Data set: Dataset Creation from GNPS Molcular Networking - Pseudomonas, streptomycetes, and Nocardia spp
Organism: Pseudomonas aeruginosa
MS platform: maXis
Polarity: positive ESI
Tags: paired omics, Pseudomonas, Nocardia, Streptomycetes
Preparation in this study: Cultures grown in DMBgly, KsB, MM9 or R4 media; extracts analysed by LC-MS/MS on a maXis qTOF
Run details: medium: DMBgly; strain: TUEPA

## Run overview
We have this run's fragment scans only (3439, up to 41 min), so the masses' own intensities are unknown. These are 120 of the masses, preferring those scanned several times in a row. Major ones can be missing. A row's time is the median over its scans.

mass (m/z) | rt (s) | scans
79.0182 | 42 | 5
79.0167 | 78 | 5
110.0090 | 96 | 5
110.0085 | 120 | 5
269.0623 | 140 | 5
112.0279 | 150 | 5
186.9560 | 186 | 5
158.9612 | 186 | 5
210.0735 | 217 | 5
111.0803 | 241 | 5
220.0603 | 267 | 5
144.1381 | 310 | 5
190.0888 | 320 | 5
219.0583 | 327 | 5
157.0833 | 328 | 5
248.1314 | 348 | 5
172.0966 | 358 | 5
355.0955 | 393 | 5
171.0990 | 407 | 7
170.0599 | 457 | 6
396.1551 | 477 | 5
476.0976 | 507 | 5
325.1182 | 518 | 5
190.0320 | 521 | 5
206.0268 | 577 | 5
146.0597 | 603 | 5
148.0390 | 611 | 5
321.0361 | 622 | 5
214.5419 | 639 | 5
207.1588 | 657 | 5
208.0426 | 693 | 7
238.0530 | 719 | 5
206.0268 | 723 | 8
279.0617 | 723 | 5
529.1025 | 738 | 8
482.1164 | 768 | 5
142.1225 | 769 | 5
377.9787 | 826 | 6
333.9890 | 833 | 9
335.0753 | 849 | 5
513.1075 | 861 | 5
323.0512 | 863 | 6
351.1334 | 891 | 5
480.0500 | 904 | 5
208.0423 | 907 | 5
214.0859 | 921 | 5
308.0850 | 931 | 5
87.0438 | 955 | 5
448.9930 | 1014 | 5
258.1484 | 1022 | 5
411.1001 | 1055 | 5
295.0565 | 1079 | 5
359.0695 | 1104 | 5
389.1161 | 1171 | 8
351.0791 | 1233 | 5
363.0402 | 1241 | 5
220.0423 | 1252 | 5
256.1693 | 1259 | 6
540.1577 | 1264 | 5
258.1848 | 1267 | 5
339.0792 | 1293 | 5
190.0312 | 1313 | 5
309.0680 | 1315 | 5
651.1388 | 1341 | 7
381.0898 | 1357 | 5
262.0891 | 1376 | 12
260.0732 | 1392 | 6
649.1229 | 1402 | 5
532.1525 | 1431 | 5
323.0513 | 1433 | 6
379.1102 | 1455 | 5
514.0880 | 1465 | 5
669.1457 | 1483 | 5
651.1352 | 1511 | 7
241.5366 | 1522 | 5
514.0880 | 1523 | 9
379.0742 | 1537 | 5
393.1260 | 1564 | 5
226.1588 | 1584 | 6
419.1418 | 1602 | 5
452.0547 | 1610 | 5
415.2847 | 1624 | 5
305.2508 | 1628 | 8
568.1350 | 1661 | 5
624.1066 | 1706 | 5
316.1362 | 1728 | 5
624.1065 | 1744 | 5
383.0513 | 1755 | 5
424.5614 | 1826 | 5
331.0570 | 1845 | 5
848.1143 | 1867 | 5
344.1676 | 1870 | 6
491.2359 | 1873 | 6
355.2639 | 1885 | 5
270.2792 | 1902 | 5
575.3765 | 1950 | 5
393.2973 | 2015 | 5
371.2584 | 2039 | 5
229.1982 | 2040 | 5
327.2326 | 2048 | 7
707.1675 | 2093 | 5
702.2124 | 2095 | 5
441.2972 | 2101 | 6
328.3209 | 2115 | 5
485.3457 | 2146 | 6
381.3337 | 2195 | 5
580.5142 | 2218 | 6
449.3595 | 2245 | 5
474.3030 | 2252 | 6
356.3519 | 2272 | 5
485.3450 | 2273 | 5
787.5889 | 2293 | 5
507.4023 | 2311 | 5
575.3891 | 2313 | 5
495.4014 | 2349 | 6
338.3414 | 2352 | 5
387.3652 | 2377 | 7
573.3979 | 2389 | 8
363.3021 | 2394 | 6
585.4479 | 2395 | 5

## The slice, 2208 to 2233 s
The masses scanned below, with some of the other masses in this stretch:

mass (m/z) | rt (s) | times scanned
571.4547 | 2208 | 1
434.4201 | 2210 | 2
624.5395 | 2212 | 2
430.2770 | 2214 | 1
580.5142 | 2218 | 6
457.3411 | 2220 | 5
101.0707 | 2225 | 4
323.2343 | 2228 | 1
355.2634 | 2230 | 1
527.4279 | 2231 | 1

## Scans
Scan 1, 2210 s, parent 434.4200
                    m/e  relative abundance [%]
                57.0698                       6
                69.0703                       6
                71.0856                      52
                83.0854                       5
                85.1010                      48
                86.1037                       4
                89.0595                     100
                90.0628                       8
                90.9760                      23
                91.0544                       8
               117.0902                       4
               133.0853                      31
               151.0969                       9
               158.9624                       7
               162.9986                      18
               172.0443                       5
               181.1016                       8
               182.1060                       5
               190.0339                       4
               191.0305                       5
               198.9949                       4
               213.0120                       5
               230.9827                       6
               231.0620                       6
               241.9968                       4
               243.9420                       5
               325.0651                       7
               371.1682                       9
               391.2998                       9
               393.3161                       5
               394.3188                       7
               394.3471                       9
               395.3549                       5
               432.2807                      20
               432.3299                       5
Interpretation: [M+NH4]+ of C25H52O4; a weak lead is 2-[2-(2-nonadecoxyethoxy)ethoxy]ethanol, CCCCCCCCCCCCCCCCCCCOCCOCCOCCO or something close to it.
Ranked candidates for C25H52O4 [M+NH4]+: 2-[2-(2-nonadecoxyethoxy)ethoxy]ethanol, CCCCCCCCCCCCCCCCCCCOCCOCCOCCO (0.19) | something else (0.81)
Fragment ions: 57.0698: C4H9+ | 69.0703: C5H9+ | 71.0856: C5H11+ | 83.0854: C6H11+ | 85.1010: C6H13+ | 91.0544: C7H7+ | 117.0902: C6H13O2+ | 151.0969: C6H15O4+

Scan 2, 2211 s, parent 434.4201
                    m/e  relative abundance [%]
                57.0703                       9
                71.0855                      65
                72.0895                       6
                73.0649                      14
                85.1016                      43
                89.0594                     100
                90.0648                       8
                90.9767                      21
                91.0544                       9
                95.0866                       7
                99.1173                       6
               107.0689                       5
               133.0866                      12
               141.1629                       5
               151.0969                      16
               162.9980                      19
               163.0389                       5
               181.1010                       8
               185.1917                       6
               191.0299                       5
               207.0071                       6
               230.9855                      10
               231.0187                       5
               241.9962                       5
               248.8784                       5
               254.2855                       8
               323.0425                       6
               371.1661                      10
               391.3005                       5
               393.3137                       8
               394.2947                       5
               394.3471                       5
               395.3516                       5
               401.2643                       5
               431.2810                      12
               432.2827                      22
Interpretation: [M+NH4]+ of C25H52O4; a weak lead is 2-[2-(2-nonadecoxyethoxy)ethoxy]ethanol, CCCCCCCCCCCCCCCCCCCOCCOCCOCCO or something close to it.
Ranked candidates for C25H52O4 [M+NH4]+: 2-[2-(2-nonadecoxyethoxy)ethoxy]ethanol, CCCCCCCCCCCCCCCCCCCOCCOCCOCCO (0.19) | something else (0.81)
Fragment ions: 57.0703: C4H9+ | 71.0855: C5H11+ | 73.0649: C4H9O+ | 85.1016: C6H13+ | 91.0544: C7H7+ | 95.0866: C7H11+ | 99.1173: C7H15+ | 151.0969: C6H15O4+

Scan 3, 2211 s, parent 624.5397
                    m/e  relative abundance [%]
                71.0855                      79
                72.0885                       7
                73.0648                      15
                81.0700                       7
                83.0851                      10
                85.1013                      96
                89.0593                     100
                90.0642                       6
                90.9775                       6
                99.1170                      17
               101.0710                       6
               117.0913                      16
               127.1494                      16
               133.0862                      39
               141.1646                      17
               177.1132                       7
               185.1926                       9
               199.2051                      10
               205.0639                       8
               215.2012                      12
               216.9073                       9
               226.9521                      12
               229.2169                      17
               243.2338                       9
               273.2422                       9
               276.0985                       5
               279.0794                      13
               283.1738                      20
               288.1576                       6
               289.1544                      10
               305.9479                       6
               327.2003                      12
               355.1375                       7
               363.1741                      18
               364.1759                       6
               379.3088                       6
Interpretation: [M+NH4]+ of C34H70O8; a weak lead is CCCCCCCCCCOCCOCCOCCOCCOCCOCCOCCOCCCCCCCCCC or something close to it.
Ranked candidates for C34H70O8 [M+NH4]+: CCCCCCCCCCOCCOCCOCCOCCOCCOCCOCCOCCCCCCCCCC (0.42) | something else (0.58)
Fragment ions: 71.0855: C5H11+ | 73.0648: C4H9O+ | 81.0700: C6H9+ | 83.0851: C6H11+ | 85.1013: C6H13+ | 99.1170: C7H15+ | 117.0913: C6H13O2+ | 141.1646: C10H21+ | 199.2051: C13H27O+ | 215.2012: C13H27O2+ | 229.2169: C14H29O2+ | 273.2422: C16H33O3+

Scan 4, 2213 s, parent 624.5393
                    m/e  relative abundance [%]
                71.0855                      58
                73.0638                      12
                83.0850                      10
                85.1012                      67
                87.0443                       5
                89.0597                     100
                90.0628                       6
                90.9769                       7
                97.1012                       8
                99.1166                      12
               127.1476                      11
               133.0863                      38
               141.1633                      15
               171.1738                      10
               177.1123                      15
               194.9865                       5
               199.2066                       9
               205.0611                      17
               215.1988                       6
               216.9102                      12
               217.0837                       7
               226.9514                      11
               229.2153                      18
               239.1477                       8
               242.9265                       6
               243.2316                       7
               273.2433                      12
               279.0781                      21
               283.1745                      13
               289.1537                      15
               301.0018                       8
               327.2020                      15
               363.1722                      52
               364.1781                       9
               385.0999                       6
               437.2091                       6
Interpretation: [M+NH4]+ of C34H70O8; a weak lead is CCCCCCCCCCOCCOCCOCCOCCOCCOCCOCCOCCCCCCCCCC or something close to it. Likely class: Organooxygen compounds.
Ranked candidates for C34H70O8 [M+NH4]+: CCCCCCCCCCOCCOCCOCCOCCOCCOCCOCCOCCCCCCCCCC (0.42) | something else (0.58)
Fragment ions: 71.0855: C5H11+ | 83.0850: C6H11+ | 85.1012: C6H13+ | 87.0443: C4H7O2+ | 97.1012: C7H13+ | 99.1166: C7H15+ | 127.1476: C9H19+ | 141.1633: C10H21+ | 171.1738: C11H23O+ | 199.2066: C13H27O+ | 243.2316: C15H31O2+ | 273.2433: C16H33O3+ | 283.1745: C12H27O7+ | 327.2020: C14H31O8+

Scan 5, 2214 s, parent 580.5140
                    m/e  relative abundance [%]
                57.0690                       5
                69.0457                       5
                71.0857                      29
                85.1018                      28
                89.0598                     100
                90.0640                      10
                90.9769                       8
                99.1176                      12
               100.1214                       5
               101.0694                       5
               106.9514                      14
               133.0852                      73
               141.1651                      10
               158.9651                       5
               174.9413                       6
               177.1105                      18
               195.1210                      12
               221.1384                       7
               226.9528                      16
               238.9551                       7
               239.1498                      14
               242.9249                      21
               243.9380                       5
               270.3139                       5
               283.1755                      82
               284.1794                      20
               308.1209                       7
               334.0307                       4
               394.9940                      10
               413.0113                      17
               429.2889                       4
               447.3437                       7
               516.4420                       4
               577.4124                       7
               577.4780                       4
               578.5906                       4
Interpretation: C32H70NO7+; most likely C32H66O7 as [M+NH4]+. No structure assigned. Likely class: Organooxygen compounds. This scan alone may not settle the call.
Ranked candidates for C32H66O7 [M+NH4]+: CCCCCCCCCCOCCOCCOCCOCCOCCOCCOCCCCCCCCCC (0.07) | CCCCCCCCCCCCCCCCCCCCOCCOCCOCCOCCOCCOCCO (in silico) (0.07) | something else (0.86)
Fragment ions: 57.0690: C4H9+ | 71.0857: C5H11+ | 85.1018: C6H13+ | 99.1176: C7H15+ | 239.1498: C10H23O6+ | 283.1755: C12H27O7+

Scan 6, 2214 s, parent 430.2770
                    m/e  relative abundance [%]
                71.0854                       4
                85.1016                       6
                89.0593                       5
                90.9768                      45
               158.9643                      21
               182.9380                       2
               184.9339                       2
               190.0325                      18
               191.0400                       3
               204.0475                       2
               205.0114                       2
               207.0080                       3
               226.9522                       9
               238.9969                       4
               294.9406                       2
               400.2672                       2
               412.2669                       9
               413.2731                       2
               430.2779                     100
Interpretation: Losses from the precursor: H2O to 412.2669. Small ions: 89.0593 C4H9O2+, 85.1016 C6H13+, 71.0854 C5H11+.

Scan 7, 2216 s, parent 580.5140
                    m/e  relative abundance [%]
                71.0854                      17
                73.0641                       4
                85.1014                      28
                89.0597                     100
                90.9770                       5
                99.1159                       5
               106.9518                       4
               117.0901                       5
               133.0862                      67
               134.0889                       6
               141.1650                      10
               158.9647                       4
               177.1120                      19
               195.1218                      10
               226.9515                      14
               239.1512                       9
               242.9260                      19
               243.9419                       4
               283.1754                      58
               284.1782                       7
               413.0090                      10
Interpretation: C32H70NO7+; most likely C32H66O7 as [M+NH4]+. No structure assigned.
Ranked candidates for C32H66O7 [M+NH4]+: CCCCCCCCCCOCCOCCOCCOCCOCCOCCOCCCCCCCCCC (0.20) | CCCCCCCCCCCCCCCCCCCCOCCOCCOCCOCCOCCOCCO (in silico) (0.03) | something else (0.77)
Fragment ions: 71.0854: C5H11+ | 73.0641: C4H9O+ | 85.1014: C6H13+ | 99.1159: C7H15+ | 117.0901: C6H13O2+ | 283.1754: C12H27O7+

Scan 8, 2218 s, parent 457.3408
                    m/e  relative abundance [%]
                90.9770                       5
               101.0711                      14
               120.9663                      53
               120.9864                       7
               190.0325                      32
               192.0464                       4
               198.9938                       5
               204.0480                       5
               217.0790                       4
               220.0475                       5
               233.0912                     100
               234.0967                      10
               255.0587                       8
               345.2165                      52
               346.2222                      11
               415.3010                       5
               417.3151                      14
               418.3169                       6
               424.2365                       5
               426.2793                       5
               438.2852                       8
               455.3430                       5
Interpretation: Tentatively Tris(2-ethylhexyl)phosphate, CCCCC(CC)COP(=O)(OCC(CC)CCCC)OCC(CC)CCCC (C24H51O4P, [M+Na]+). This scan alone may not settle the call.
Ranked candidates for C24H51O4P [M+Na]+: Tris(2-ethylhexyl)phosphate, CCCCC(CC)COP(=O)(OCC(CC)CCCC)OCC(CC)CCCC (0.51) | something else (0.49)
Fragment ions: 233.0912: C8H19NaO4P+ | 345.2165: C16H35NaO4P+

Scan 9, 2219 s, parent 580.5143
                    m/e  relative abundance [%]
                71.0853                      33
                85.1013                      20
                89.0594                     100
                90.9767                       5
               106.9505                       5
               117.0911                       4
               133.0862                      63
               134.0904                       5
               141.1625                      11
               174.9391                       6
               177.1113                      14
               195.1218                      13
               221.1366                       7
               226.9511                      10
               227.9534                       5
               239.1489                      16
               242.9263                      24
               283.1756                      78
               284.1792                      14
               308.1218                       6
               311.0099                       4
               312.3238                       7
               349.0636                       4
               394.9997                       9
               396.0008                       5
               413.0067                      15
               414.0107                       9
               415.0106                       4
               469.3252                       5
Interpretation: C32H70NO7+; most likely C32H66O7 as [M+NH4]+. No structure assigned. This scan alone may not settle the call.
Ranked candidates for C32H66O7 [M+NH4]+: CCCCCCCCCCOCCOCCOCCOCCOCCOCCOCCCCCCCCCC (0.07) | CCCCCCCCCCCCCCCCCCCCOCCOCCOCCOCCOCCOCCO (in silico) (0.07) | something else (0.86)
Fragment ions: 71.0853: C5H11+ | 85.1013: C6H13+ | 117.0911: C6H13O2+ | 239.1489: C10H23O6+ | 283.1756: C12H27O7+

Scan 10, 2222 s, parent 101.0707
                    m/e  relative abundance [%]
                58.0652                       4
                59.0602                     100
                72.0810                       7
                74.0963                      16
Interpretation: C4H9N2O+; most likely C4H8N2O as [M+H]+. No structure assigned.
Fragment ions: 58.0652: C3H8N+ | 59.0602: C2H7N2+

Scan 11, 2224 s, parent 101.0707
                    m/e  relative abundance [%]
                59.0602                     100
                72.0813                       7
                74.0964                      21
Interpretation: C4H9N2O+; most likely C4H8N2O as [M+H]+. No structure assigned.
Fragment ions: 59.0602: C2H7N2+

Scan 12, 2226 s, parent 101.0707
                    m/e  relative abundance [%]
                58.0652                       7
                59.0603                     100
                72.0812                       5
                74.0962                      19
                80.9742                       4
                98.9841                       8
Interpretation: C4H9N2O+; most likely C4H8N2O as [M+H]+. No structure assigned.
Fragment ions: 58.0652: C3H8N+ | 59.0603: C2H7N2+

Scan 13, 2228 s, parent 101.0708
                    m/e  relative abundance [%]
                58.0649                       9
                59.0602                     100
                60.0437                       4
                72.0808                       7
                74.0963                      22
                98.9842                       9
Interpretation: C4H9N2O+; most likely C4H8N2O as [M+H]+. No structure assigned.
Fragment ions: 58.0649: C3H8N+ | 59.0602: C2H7N2+ | 60.0437: C2H6NO+

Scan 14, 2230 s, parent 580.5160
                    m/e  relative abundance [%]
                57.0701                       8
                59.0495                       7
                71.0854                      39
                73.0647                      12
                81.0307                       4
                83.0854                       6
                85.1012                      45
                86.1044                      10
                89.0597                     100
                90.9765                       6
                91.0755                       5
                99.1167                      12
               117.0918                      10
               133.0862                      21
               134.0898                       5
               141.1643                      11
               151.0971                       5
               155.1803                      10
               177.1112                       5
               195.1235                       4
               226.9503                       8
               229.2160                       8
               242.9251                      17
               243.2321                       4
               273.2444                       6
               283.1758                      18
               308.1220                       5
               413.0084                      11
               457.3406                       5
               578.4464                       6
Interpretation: C32H70NO7+; most likely C32H66O7 as [M+NH4]+. No structure assigned.
Ranked candidates for C32H66O7 [M+NH4]+: CCCCCCCCCCOCCOCCOCCOCCOCCOCCOCCCCCCCCCC (0.19) | CCCCCCCCCCCCCCCCCCCCOCCOCCOCCOCCOCCOCCO (in silico) (0.03) | something else (0.78)
Fragment ions: 57.0701: C4H9+ | 59.0495: C3H7O+ | 71.0854: C5H11+ | 73.0647: C4H9O+ | 83.0854: C6H11+ | 85.1012: C6H13+ | 91.0755: C4H11O2+ | 99.1167: C7H15+ | 117.0918: C6H13O2+ | 141.1643: C10H21+ | 151.0971: C6H15O4+ | 155.1803: C11H23+ | 195.1235: C8H19O5+ | 229.2160: C14H29O2+ | 243.2321: C15H31O2+ | 283.1758: C12H27O7+

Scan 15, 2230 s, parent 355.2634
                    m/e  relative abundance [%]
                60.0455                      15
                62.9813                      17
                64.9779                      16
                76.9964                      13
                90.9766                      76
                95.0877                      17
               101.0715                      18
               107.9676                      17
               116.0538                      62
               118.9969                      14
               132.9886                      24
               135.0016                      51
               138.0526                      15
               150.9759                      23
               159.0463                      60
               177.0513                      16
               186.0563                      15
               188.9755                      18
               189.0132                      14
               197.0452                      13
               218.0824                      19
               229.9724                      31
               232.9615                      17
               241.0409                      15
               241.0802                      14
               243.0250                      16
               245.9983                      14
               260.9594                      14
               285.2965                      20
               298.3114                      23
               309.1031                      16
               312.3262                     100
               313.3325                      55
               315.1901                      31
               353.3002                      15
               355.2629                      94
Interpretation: Tentative composition C24H35O2+. The call may need more than this one scan.

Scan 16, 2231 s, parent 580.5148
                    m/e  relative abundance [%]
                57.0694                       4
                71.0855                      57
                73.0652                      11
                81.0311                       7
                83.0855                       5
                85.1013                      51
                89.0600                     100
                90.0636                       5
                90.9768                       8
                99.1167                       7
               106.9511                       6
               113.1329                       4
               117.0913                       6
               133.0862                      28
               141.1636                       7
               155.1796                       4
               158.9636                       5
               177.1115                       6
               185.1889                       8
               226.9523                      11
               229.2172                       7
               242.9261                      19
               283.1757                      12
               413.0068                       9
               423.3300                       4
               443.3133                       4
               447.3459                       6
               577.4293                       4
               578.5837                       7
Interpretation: C32H70NO7+; most likely C32H66O7 as [M+NH4]+. No structure assigned.
Ranked candidates for C32H66O7 [M+NH4]+: CCCCCCCCCCOCCOCCOCCOCCOCCOCCOCCCCCCCCCC (0.19) | CCCCCCCCCCCCCCCCCCCCOCCOCCOCCOCCOCCOCCO (in silico) (0.03) | something else (0.78)
Fragment ions: 57.0694: C4H9+ | 71.0855: C5H11+ | 73.0652: C4H9O+ | 83.0855: C6H11+ | 85.1013: C6H13+ | 99.1167: C7H15+ | 113.1329: C8H17+ | 117.0913: C6H13O2+ | 141.1636: C10H21+ | 155.1796: C11H23+ | 229.2172: C14H29O2+ | 283.1757: C12H27O7+

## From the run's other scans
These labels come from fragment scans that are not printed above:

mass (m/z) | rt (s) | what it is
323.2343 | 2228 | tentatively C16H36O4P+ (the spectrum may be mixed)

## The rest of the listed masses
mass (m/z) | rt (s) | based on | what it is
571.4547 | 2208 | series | likely an ethoxylated polymer, one of a series 44.026 Da apart in neutral mass
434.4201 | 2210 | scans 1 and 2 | tentatively 2-[2-(2-nonadecoxyethoxy)ethoxy]ethanol or an isomer, C25H52O4 [M+NH4]+, usually a lab contaminant
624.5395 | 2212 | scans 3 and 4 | tentatively CCCCCCCCCCOCCOCCOCCOCCOCCOCCOCCOCCCCCCCCCC or an isomer, C34H70O8 [M+NH4]+, usually a lab contaminant
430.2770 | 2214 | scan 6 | unknown
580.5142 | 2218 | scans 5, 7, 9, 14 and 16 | probably C32H66O7 [M+NH4]+, in a PEG-type series, so probably a contaminant
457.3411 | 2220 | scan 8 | tentatively Tris(2-ethylhexyl)phosphate, C24H51O4P [M+Na]+, usually a lab contaminant
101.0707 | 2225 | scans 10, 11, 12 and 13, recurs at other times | probably C4H8N2O [M+H]+ (perhaps background, or a peak's tail)
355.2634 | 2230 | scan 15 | tentatively C24H35O2+
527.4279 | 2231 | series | likely an ethoxylated polymer, one of a series 44.026 Da apart in neutral mass